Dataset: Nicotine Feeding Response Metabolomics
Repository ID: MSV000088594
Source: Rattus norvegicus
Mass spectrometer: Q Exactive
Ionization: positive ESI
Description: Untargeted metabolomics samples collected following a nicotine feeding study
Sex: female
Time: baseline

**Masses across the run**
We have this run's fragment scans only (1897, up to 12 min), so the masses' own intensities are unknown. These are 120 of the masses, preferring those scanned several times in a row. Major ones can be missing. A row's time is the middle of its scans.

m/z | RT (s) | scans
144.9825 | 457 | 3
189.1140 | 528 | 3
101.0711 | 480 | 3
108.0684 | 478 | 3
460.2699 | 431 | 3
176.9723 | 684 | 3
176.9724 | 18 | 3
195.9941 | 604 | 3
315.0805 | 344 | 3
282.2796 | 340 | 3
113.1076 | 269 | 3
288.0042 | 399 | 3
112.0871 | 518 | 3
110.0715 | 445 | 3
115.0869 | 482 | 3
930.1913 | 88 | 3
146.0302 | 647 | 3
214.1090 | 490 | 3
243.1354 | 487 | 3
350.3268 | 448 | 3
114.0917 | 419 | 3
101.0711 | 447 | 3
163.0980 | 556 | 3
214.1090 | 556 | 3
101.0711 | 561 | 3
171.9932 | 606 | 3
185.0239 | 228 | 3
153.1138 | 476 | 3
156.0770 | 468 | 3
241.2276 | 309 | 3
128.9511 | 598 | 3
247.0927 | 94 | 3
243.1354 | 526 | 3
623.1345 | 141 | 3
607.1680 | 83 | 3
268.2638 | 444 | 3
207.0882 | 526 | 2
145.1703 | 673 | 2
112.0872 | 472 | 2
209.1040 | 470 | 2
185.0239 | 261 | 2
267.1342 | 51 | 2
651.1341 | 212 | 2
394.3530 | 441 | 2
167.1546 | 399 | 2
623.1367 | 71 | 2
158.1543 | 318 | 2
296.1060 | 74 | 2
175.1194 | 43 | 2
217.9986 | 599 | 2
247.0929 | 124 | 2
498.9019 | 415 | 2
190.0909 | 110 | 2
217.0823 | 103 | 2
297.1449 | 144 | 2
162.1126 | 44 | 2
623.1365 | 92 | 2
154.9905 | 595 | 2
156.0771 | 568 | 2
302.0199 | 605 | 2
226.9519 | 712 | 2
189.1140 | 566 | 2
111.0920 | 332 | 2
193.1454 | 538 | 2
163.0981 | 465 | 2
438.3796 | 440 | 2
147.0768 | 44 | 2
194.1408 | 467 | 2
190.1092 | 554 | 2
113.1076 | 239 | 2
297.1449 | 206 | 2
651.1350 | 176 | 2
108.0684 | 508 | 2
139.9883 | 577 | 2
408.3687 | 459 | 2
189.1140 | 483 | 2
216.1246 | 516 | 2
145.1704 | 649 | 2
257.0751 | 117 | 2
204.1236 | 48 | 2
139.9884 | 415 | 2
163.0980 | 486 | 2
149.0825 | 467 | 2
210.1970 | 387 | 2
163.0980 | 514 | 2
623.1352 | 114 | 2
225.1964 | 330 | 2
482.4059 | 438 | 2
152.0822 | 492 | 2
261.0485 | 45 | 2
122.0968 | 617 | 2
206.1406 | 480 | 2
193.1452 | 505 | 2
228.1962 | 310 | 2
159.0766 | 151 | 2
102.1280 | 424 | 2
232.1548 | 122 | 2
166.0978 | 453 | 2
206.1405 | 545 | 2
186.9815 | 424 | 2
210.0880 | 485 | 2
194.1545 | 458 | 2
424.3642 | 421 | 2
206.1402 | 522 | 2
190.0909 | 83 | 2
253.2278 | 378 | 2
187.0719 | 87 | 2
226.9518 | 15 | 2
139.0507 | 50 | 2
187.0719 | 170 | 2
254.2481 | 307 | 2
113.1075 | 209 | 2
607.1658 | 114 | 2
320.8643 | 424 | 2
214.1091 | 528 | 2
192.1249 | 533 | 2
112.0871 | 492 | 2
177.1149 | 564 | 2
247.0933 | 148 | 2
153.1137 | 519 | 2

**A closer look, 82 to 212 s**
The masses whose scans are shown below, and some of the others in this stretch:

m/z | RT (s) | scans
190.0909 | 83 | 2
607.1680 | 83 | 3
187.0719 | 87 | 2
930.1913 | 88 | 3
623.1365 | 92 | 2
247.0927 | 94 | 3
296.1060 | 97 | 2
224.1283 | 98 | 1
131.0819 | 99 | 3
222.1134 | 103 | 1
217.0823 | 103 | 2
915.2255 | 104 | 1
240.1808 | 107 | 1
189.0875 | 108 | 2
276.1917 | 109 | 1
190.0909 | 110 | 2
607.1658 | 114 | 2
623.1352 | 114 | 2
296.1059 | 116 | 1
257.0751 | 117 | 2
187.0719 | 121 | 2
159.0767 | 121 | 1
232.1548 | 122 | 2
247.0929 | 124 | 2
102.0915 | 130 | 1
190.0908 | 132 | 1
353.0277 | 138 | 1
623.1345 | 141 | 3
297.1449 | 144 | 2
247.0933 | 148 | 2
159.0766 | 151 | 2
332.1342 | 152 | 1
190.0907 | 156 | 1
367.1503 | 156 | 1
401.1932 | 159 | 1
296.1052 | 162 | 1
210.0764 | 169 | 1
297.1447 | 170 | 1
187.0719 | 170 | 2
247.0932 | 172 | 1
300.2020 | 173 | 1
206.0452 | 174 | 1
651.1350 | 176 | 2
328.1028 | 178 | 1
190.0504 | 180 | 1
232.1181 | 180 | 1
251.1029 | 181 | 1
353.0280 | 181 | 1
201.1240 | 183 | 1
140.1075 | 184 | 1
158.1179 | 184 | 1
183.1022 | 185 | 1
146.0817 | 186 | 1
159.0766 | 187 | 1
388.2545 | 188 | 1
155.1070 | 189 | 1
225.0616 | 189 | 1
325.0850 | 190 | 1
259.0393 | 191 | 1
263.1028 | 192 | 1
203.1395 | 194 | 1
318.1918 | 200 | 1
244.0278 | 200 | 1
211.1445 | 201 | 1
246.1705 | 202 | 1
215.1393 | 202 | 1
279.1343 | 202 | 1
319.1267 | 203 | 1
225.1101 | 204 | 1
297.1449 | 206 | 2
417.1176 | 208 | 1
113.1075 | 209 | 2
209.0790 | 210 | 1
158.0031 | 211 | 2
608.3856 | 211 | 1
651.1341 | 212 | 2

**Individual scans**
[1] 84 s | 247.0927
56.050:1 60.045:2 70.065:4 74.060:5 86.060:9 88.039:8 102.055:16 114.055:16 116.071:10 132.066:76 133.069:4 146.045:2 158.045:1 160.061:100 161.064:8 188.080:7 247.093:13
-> Ion formula C9H15N2O6+; adduct and structure open. Class: Carboxylic acids and derivatives.
Peaks: 74.060 = C3H8NO+; 86.060 = C4H8NO+; 88.039 = C3H6NO2+; 102.055 = C4H8NO2+; 114.055 = C5H8NO2+; 116.071 = C5H10NO2+; 132.066 = C5H10NO3+; 160.061 = C6H10NO4+ loss of C3H5NO2; 247.093 = C9H15N2O6+ precursor
Possible structures (probability): O=C(O)CN(CO)CCN(CC(=O)O)CC(=O)O as [M+H-H2O]+ 0.17; C=[N+](CCN(CC(=O)O)CC(=O)O)CC(=O)O as [M]+ 0.06; something else 0.77

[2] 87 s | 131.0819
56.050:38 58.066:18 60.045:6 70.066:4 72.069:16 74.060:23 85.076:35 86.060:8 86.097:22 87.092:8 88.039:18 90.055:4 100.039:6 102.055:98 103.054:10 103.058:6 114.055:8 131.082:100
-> Ion C5H11N2O2+, likely [M+H]+ of C5H10N2O2; structure open.
Peaks: 56.050 = C3H6N+ loss of C2H5NO2; 58.066 = C3H8N+ loss of C2H3NO2; 60.045 = C2H6NO+ loss of C3H5NO; 70.066 = C4H8N+ loss of CH3NO2; 74.060 = C3H8NO+ loss of C2H3NO; 85.076 = C4H9N2+ loss of CH2O2; 86.060 = C4H8NO+ loss of CH3NO; 87.092 = C4H11N2+ loss of CO2; 88.039 = C3H6NO2+ loss of C2H5N; 100.039 = C4H6NO2+ loss of CH5N; 102.055 = C4H8NO2+ loss of CH3N; 114.055 = C5H8NO2+ loss of NH3; 131.082 = C5H11N2O2+ precursor
Possible structures for C5H10N2O2 [M+H]+ (probability): 2-imidazolidin-1-ylacetic acid, O=C(O)CN1CCNC1 0.26; something else 0.74

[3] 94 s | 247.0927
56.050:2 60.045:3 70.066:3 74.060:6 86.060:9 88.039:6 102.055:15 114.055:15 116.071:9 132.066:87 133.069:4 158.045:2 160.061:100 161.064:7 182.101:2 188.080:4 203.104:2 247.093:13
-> Ion formula C9H15N2O6+; adduct and structure open. Class: Carboxylic acids and derivatives.
Peaks: 74.060 = C3H8NO+; 86.060 = C4H8NO+; 88.039 = C3H6NO2+; 102.055 = C4H8NO2+; 114.055 = C5H8NO2+; 116.071 = C5H10NO2+; 132.066 = C5H10NO3+; 160.061 = C6H10NO4+ loss of C3H5NO2; 247.093 = C9H15N2O6+ precursor
Possible structures (probability): O=C(O)CN(CO)CCN(CC(=O)O)CC(=O)O as [M+H-H2O]+ 0.17; C=[N+](CCN(CC(=O)O)CC(=O)O)CC(=O)O as [M]+ 0.06; something else 0.77

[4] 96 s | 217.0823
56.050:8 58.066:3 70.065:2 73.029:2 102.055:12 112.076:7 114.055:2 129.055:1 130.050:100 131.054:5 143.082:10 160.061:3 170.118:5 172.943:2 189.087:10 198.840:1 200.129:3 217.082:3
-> Ion formula C8H13N2O5+; adduct and structure open. Class: Carboxylic acids and derivatives.
Peaks: 56.050 = C3H6N+; 102.055 = C4H8NO2+; 112.076 = C6H10NO+; 130.050 = C5H8NO3+ loss of C3H5NO2; 143.082 = C6H11N2O2+ loss of C2H2O3; 189.087 = C7H13N2O4+ loss of CO; 217.082 = C8H13N2O5+ precursor

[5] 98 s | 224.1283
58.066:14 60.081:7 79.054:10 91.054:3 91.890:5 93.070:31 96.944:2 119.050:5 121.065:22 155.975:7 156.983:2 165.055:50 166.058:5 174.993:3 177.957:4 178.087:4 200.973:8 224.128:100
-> Ion formula C12H18NO3+; adduct and structure open.
Peaks: 58.066 = C3H8N+; 60.081 = C3H10N+; 79.054 = C6H7+; 91.054 = C7H7+; 93.070 = C7H9+; 119.050 = C8H7O+; 121.065 = C8H9O+; 165.055 = C9H9O3+ loss of C3H9N; 178.087 = C10H12NO2+ loss of C2H6O; 224.128 = C12H18NO3+ precursor

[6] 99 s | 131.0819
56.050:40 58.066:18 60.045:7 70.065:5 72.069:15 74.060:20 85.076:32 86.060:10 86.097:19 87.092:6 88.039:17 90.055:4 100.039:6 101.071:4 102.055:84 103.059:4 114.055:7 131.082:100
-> Ion C5H11N2O2+, likely [M+H]+ of C5H10N2O2; structure open.
Peaks: 56.050 = C3H6N+ loss of C2H5NO2; 58.066 = C3H8N+ loss of C2H3NO2; 60.045 = C2H6NO+ loss of C3H5NO; 70.065 = C4H8N+ loss of CH3NO2; 74.060 = C3H8NO+ loss of C2H3NO; 85.076 = C4H9N2+ loss of CH2O2; 86.060 = C4H8NO+ loss of CH3NO; 87.092 = C4H11N2+ loss of CO2; 88.039 = C3H6NO2+ loss of C2H5N; 90.055 = C3H8NO2+ loss of C2H3N; 100.039 = C4H6NO2+ loss of CH5N; 101.071 = C4H9N2O+ loss of CH2O; 102.055 = C4H8NO2+ loss of CH3N; 114.055 = C5H8NO2+ loss of NH3; 131.082 = C5H11N2O2+ precursor
Possible structures for C5H10N2O2 [M+H]+ (probability): 2-imidazolidin-1-ylacetic acid, O=C(O)CN1CCNC1 0.26; something else 0.74

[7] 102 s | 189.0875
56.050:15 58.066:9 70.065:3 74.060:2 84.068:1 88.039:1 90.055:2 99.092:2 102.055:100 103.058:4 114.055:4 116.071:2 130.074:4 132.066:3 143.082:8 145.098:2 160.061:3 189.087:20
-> Ion formula C7H13N2O4+; adduct and structure open. Class: Carboxylic acids and derivatives. Possibly formed in the source.
Peaks: 56.050 = C3H6N+; 58.066 = C3H8N+; 102.055 = C4H8NO2+ loss of C3H5NO2; 143.082 = C6H11N2O2+ loss of CH2O2; 189.087 = C7H13N2O4+ precursor

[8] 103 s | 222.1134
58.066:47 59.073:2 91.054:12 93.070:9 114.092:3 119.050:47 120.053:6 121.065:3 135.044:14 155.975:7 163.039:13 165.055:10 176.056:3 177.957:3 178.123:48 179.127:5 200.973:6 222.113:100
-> Ion formula C12H16NO3+; adduct and structure open.
Peaks: 58.066 = C3H8N+; 91.054 = C7H7+; 93.070 = C7H9+; 114.092 = C6H12NO+; 119.050 = C8H7O+; 121.065 = C8H9O+; 135.044 = C8H7O2+ loss of C4H9NO; 163.039 = C9H7O3+ loss of C3H9N; 165.055 = C9H9O3+ loss of C3H7N; 178.123 = C11H16NO+ loss of CO2; 222.113 = C12H16NO3+ precursor

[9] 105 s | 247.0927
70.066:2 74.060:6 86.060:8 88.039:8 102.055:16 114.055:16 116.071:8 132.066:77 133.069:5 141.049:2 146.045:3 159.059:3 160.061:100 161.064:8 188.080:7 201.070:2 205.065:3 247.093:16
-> Ion formula C9H15N2O6+; adduct and structure open. Class: Carboxylic acids and derivatives.
Peaks: 74.060 = C3H8NO+; 86.060 = C4H8NO+; 88.039 = C3H6NO2+; 102.055 = C4H8NO2+; 114.055 = C5H8NO2+; 116.071 = C5H10NO2+; 132.066 = C5H10NO3+; 160.061 = C6H10NO4+ loss of C3H5NO2; 247.093 = C9H15N2O6+ precursor
Possible structures (probability): O=C(O)CN(CO)CCN(CC(=O)O)CC(=O)O as [M+H-H2O]+ 0.17; C=[N+](CCN(CC(=O)O)CC(=O)O)CC(=O)O as [M]+ 0.06; something else 0.77

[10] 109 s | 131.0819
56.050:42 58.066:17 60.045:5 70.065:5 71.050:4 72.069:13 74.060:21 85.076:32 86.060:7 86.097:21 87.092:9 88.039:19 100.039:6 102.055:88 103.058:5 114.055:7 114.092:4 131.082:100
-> Ion C5H11N2O2+, likely [M+H]+ of C5H10N2O2; structure open.
Peaks: 56.050 = C3H6N+ loss of C2H5NO2; 58.066 = C3H8N+ loss of C2H3NO2; 60.045 = C2H6NO+ loss of C3H5NO; 70.065 = C4H8N+ loss of CH3NO2; 71.050 = C4H7O+ loss of CH4N2O; 74.060 = C3H8NO+ loss of C2H3NO; 85.076 = C4H9N2+ loss of CH2O2; 86.060 = C4H8NO+ loss of CH3NO; 87.092 = C4H11N2+ loss of CO2; 88.039 = C3H6NO2+ loss of C2H5N; 100.039 = C4H6NO2+ loss of CH5N; 102.055 = C4H8NO2+ loss of CH3N; 114.055 = C5H8NO2+ loss of NH3; 131.082 = C5H11N2O2+ precursor
Possible structures for C5H10N2O2 [M+H]+ (probability): 2-imidazolidin-1-ylacetic acid, O=C(O)CN1CCNC1 0.26; something else 0.74

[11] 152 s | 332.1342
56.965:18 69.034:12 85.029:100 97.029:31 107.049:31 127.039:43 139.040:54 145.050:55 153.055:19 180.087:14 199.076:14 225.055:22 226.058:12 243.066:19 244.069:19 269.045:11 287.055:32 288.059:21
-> Ion C14H22NO8+, likely [M+NH4]+ of C14H18O8; structure open.
Peaks: 69.034 = C4H5O+; 85.029 = C4H5O2+; 97.029 = C5H5O2+; 107.049 = C7H7O+; 127.039 = C6H7O3+; 139.040 = C7H7O3+; 145.050 = C6H9O4+; 153.055 = C8H9O3+; 180.087 = C6H14NO5+; 199.076 = C13H11O2+; 243.066 = C14H11O4+
Possible structures (probability): COC(=O)c1ccc(OC2OC(CO)C(O)C(O)C2O)cc1 as [M+NH4]+ 0.20; zinolol, CNCc1cc(O)cc(OC2OC(CO)C(O)C(O)C2O)c1O as [M+H]+ 0.07; COC(=O)c1ccccc1OC1OC(CO)C(O)C(O)C1O as [M+NH4]+ 0.06; Mandelic acid O-Glucopyranoside, O=C(O)C(OC1OC(CO)C(O)C(O)C1O)c1ccccc1 as [M+NH4]+ 0.05; something else 0.62

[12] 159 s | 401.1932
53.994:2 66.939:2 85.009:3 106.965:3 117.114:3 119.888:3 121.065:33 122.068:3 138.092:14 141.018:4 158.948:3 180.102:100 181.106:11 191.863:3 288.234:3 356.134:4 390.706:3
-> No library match. No formula scored well. Fragments with one fitting formula: 138.092 C8H12NO+, 121.065 C8H9O+.

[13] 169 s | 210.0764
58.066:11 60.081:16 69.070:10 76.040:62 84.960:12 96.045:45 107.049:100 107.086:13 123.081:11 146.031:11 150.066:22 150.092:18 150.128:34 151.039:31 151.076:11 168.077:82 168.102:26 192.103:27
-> [M+H]+ of C10H11NO4; best candidate, uncertain: 4-Hydroxyphenylacetylglycine, O=C(O)CNC(=O)Cc1ccc(O)cc1. Class: Carboxylic acids and derivatives.
Peaks: 58.066 = C3H8N+; 69.070 = C5H9+; 76.040 = C2H6NO2+; 96.045 = C5H6NO+; 107.049 = C7H7O+; 107.086 = C8H11+; 123.081 = C8H11O+ loss of C2HNO3; 151.039 = C8H7O3+ loss of C2H5NO; 151.076 = C9H11O2+ loss of CHNO2
Possible structures for C10H11NO4 [M+H]+ (probability): 4-Hydroxyphenylacetylglycine, O=C(O)CNC(=O)Cc1ccc(O)cc1 0.58; something else 0.42

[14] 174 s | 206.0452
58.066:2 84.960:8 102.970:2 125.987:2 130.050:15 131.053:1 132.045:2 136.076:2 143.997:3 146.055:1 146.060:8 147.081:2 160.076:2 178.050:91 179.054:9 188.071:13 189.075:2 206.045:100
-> Likely xanthurenic acid, O=C(O)c1cc(O)c2cccc(O)c2n1 (C10H7NO4, [M+H]+). Class: Quinolines and derivatives.
Peaks: 178.050 = C9H8NO3+ loss of CO; 206.045 = C10H8NO4+ precursor
Possible structures for C10H7NO4 [M+H]+ (probability): xanthurenic acid, O=C(O)c1cc(O)c2cccc(O)c2n1 0.72; something else 0.28

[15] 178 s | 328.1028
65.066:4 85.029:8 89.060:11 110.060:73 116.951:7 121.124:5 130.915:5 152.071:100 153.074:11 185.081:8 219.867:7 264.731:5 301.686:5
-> Tentatively CC(=O)Nc1ccccc1OC1OC(C(=O)O)C(O)C(O)C1O or a related isomer (C14H17NO8, [M+H]+). Class: Organooxygen compounds.
Peaks: 85.029 = C4H5O2+; 89.060 = C4H9O2+; 110.060 = C6H8NO+; 152.071 = C8H10NO2+; 185.081 = C9H13O4+

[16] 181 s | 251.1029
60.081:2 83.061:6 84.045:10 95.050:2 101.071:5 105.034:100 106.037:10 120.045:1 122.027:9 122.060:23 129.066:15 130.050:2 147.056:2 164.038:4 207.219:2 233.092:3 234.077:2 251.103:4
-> Likely 5-amino-2-benzamido-5-oxopentanoic acid, NC(=O)CCC(NC(=O)c1ccccc1)C(=O)O (C12H14N2O4, [M+H]+). Class: Carboxylic acids and derivatives.
Peaks: 83.061 = C4H7N2+; 84.045 = C4H6NO+; 101.071 = C4H9N2O+; 105.034 = C7H5O+ benzoyl; 122.060 = C7H8NO+ from *NC(=O)c1ccccc1; 129.066 = C5H9N2O2+; 251.103 = C12H15N2O4+ precursor
Possible structures for C12H14N2O4 [M+H]+ (probability): 5-amino-2-benzamido-5-oxopentanoic acid, NC(=O)CCC(NC(=O)c1ccccc1)C(=O)O 0.71; something else 0.29

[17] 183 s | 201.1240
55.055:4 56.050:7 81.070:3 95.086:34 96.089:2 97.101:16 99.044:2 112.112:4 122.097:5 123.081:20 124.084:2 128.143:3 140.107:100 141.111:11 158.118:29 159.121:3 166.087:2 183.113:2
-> Ion formula C9H17N2O3+; adduct and structure open. A better scan would help confirm this.
Peaks: 55.055 = C4H7+; 56.050 = C3H6N+; 95.086 = C7H11+; 97.101 = C7H13+; 122.097 = C8H12N+ loss of CH5NO3; 123.081 = C8H11O+ loss of CH6N2O2; 140.107 = C8H14NO+ loss of CH3NO2; 158.118 = C8H16NO2+ loss of HNCO

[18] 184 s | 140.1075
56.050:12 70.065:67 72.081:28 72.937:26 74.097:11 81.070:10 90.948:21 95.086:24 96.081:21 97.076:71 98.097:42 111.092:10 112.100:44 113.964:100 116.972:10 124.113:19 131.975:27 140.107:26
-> Ion formula probably C8H14NO+.

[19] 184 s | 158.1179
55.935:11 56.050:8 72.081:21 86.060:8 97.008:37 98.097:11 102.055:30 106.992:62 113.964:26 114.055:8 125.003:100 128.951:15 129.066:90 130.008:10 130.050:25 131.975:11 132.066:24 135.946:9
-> Ion formula probably C8H16NO2+. Much of the strong signal is not assigned to this ion.

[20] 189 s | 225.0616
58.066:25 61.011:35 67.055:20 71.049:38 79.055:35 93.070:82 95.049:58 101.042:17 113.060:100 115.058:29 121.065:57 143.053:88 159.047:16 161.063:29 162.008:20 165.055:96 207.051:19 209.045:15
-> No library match. No formula scored well. Precursor loses H2O to 207.051. Fragments with one fitting formula: 95.049 C6H7O+, 93.070 C7H9+.

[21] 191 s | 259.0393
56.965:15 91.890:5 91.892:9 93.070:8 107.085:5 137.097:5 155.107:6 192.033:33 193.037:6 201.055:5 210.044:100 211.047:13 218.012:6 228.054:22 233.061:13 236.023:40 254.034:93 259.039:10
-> Reads as metal adduct ion.

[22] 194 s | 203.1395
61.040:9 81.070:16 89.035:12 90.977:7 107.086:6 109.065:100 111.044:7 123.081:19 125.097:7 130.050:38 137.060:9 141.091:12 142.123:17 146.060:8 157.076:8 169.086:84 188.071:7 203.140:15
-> Ion formula probably C9H19N2O3+.
Peaks: 81.070 = C6H9+; 89.035 = C2H5N2O2+; 107.086 = C8H11+; 109.065 = C7H9O+; 111.044 = C6H7O2+; 123.081 = C8H11O+; 125.097 = C8H13O+ loss of CH6N2O2; 130.050 = C5H8NO3+ loss of C4H11N; 141.091 = C8H13O2+ loss of CH6N2O; 142.123 = C8H16NO+ loss of CH3NO2; 203.140 = C9H19N2O3+ precursor

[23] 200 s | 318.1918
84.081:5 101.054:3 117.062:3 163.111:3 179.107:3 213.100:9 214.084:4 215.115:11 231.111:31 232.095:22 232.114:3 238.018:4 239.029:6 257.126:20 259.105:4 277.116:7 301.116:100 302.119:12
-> Ion formula probably C15H28NO6+. This spectrum alone may not be enough to confirm it. Much of the strong signal is not assigned to this ion.

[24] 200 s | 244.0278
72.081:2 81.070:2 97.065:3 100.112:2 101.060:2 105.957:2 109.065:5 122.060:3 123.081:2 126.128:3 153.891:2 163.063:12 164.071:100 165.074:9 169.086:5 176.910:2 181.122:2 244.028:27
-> Ion C9H10NO5S+, likely [M+H]+ of C9H9NO5S; structure open. Class: Organic sulfuric acids and derivatives.
Peaks: 109.065 = C7H9O+; 163.063 = C9H9NO2+•; 164.071 = C9H10NO2+ loss of SO3; 244.028 = C9H10NO5S+ precursor
Possible structures for C9H9NO5S [M+H]+ (probability): O=C1CCc2cc(OS(=O)(=O)O)ccc2N1 (in silico) 0.16; something else 0.84

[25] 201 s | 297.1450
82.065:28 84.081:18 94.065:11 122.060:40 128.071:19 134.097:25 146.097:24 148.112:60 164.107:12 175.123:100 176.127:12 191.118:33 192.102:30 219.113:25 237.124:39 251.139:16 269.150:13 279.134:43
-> Ion C14H21N2O5+, likely [M+H]+ of C14H20N2O5; structure open.
Peaks: 82.065 = C5H8N+; 84.081 = C5H10N+; 94.065 = C6H8N+; 122.060 = C7H8NO+; 128.071 = C6H10NO2+; 134.097 = C9H12N+; 146.097 = C10H12N+; 148.112 = C10H14N+; 164.107 = C10H14NO+; 175.123 = C11H15N2+; 191.118 = C11H15N2O+; 192.102 = C11H14NO2+; 219.113 = C12H15N2O2+ loss of C2H6O3; 237.124 = C12H17N2O3+ loss of C2H4O2; 251.139 = C13H19N2O3+ loss of CH2O2; 269.150 = C13H21N2O4+ loss of CO; 279.134 = C14H19N2O4+ loss of H2O
Possible structures for C14H20N2O5 [M+H]+ (probability): CC(=O)NC(CCCCn1c(C=O)ccc1CO)C(=O)O (in silico) 0.07; CC(=O)OCc1ccc(C=O)n1CCCCC(N)C(=O)O (in silico) 0.03; something else 0.90

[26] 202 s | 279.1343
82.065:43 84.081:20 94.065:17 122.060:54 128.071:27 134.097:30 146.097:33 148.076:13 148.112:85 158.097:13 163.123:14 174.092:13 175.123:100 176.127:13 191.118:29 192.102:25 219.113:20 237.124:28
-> Elutes with scan 25, and together they fit one molecule, C14H20N2O5, as [M+H]+ there and [M+H-H2O]+ here. So this ion is probably C14H19N2O4+.
Peaks: 82.065 = C5H8N+; 84.081 = C5H10N+; 94.065 = C6H8N+; 122.060 = C7H8NO+; 128.071 = C6H10NO2+; 134.097 = C9H12N+; 146.097 = C10H12N+; 148.076 = C9H10NO+; 148.112 = C10H14N+; 158.097 = C11H12N+; 163.123 = C10H15N2+; 174.092 = C11H12NO+; 175.123 = C11H15N2+; 191.118 = C11H15N2O+ loss of C3H4O3; 192.102 = C11H14NO2+ loss of C3H5NO2; 219.113 = C12H15N2O2+ loss of C2H4O2; 237.124 = C12H17N2O3+ loss of C2H2O

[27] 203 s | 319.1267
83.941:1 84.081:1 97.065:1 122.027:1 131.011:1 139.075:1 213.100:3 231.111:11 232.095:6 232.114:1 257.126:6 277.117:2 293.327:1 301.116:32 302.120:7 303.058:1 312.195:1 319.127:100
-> Comes out with scan 25, and the two masses fit one molecule, C14H20N2O5, as [M+H]+ there and [M+Na]+ here. The ion is then C14H20N2NaO5+.
Peaks: 139.075 = C8H11O2+; 213.100 = C11H14N2NaO+; 231.111 = C11H16N2NaO2+ loss of C3H4O3; 232.095 = C11H15NNaO3+ loss of C3H5NO2; 257.126 = C13H18N2NaO2+ loss of CH2O3; 277.117 = C12H18N2NaO4+ loss of C2H2O; 301.116 = C14H18N2NaO4+ loss of H2O; 319.127 = C14H20N2NaO5+ precursor
Possible structures for C14H20N2O5 [M+Na]+ (probability): CC(=O)NC(CCCCn1c(C=O)ccc1CO)C(=O)O (in silico) 0.20; CC=CC1CC(C(=O)O)N2C(=O)CC(O)C(NC(C)=O)C12 0.07; something else 0.73

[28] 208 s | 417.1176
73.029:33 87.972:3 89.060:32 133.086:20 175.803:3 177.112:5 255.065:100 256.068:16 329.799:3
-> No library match. No formula scored well. Precursor loses C6H10O5 to 255.065. Fragments with one fitting formula: 133.086 C6H13O3+, 89.060 C4H9O2+, 73.029 C3H5O2+.

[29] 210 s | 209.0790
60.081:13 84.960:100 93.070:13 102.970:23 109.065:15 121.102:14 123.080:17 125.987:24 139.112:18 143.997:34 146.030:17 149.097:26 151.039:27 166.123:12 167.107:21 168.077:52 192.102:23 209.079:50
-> Ion formula C9H14NaO4+; adduct and structure open. This ion alone may not settle the call. Much of the strong signal is not assigned to this ion.

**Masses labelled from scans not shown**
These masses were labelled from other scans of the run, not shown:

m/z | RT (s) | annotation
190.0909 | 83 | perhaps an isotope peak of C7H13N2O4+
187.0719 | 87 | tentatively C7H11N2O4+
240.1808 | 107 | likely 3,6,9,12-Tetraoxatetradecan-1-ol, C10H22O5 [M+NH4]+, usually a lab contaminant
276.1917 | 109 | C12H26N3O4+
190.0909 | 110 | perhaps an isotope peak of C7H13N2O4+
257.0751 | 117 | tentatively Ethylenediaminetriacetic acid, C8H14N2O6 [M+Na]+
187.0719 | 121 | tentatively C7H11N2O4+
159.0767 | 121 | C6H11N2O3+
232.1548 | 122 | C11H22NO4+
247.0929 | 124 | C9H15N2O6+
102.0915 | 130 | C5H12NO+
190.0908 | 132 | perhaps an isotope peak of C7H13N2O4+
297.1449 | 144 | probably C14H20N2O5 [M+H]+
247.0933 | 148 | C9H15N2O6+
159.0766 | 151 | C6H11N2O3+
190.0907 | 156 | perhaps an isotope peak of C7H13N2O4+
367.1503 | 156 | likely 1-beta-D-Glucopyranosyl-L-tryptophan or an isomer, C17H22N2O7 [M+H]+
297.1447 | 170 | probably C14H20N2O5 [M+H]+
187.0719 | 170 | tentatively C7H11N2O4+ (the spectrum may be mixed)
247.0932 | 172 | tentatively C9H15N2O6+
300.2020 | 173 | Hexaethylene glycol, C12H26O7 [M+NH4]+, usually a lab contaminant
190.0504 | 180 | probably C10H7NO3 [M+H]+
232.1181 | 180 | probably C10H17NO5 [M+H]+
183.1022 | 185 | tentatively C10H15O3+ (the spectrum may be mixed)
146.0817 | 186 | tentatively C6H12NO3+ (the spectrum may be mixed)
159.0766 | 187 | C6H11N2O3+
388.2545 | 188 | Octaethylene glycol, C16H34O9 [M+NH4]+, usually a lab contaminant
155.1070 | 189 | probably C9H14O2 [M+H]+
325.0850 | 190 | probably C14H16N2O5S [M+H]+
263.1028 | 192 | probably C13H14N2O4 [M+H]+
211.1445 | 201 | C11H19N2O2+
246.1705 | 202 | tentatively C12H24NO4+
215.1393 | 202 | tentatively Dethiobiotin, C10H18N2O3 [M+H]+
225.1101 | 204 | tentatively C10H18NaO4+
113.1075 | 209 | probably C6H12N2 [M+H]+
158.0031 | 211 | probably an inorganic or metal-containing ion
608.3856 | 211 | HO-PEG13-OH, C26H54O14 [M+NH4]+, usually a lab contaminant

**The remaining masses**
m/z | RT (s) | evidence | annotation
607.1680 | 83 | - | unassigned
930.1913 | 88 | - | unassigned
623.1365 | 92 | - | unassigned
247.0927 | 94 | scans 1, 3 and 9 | C9H15N2O6+
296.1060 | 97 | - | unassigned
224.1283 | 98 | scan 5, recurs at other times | C12H18NO3+ (perhaps background, or a peak's tail)
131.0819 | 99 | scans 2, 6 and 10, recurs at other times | probably C5H10N2O2 [M+H]+ (perhaps background, or a peak's tail)
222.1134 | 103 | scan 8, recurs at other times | C12H16NO3+ (perhaps background, or a peak's tail)
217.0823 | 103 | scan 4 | C8H13N2O5+
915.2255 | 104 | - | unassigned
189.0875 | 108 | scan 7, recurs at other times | C7H13N2O4+ (perhaps background, or a peak's tail)
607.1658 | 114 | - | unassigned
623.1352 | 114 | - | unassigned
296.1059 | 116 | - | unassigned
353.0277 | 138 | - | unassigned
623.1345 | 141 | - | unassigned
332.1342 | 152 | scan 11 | probably C14H18O8 [M+NH4]+
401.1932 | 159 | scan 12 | unassigned
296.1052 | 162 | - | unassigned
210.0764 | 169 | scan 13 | tentatively 4-Hydroxyphenylacetylglycine, C10H11NO4 [M+H]+
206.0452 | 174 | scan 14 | likely xanthurenic acid, C10H7NO4 [M+H]+
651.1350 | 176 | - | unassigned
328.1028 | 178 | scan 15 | tentatively CC(=O)Nc1ccccc1OC1OC(C(=O)O)C(O)C(O)C1O or an isomer, C14H17NO8 [M+H]+
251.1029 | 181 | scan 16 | likely 5-amino-2-benzamido-5-oxopentanoic acid, C12H14N2O4 [M+H]+
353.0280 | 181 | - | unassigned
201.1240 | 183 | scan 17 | probably C9H17N2O3+
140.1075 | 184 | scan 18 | tentatively C8H14NO+
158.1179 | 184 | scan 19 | tentatively C8H16NO2+ (the spectrum may be mixed)
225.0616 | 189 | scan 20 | unassigned
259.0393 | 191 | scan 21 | probably a metal adduct ion
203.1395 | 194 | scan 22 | tentatively C9H19N2O3+
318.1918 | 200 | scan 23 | tentatively C15H28NO6+ (the spectrum may be mixed)
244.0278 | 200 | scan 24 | probably C9H9NO5S [M+H]+
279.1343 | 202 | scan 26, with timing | probably [M+H-H2O]+ of the molecule that gives 297.1449 (C14H20N2O5)
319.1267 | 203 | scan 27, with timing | probably [M+Na]+ of the molecule that gives 297.1449 (C14H20N2O5)
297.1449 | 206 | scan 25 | probably C14H20N2O5 [M+H]+
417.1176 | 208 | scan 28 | unassigned
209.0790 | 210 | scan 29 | probably C9H14NaO4+ (the spectrum may be mixed)
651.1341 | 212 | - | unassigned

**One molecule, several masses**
- At 206 s, 3 masses probably come from one molecule, C14H20N2O5: 297.1449 [M+H]+, 319.1267 [M+Na]+ and 279.1343 [M+H-H2O]+.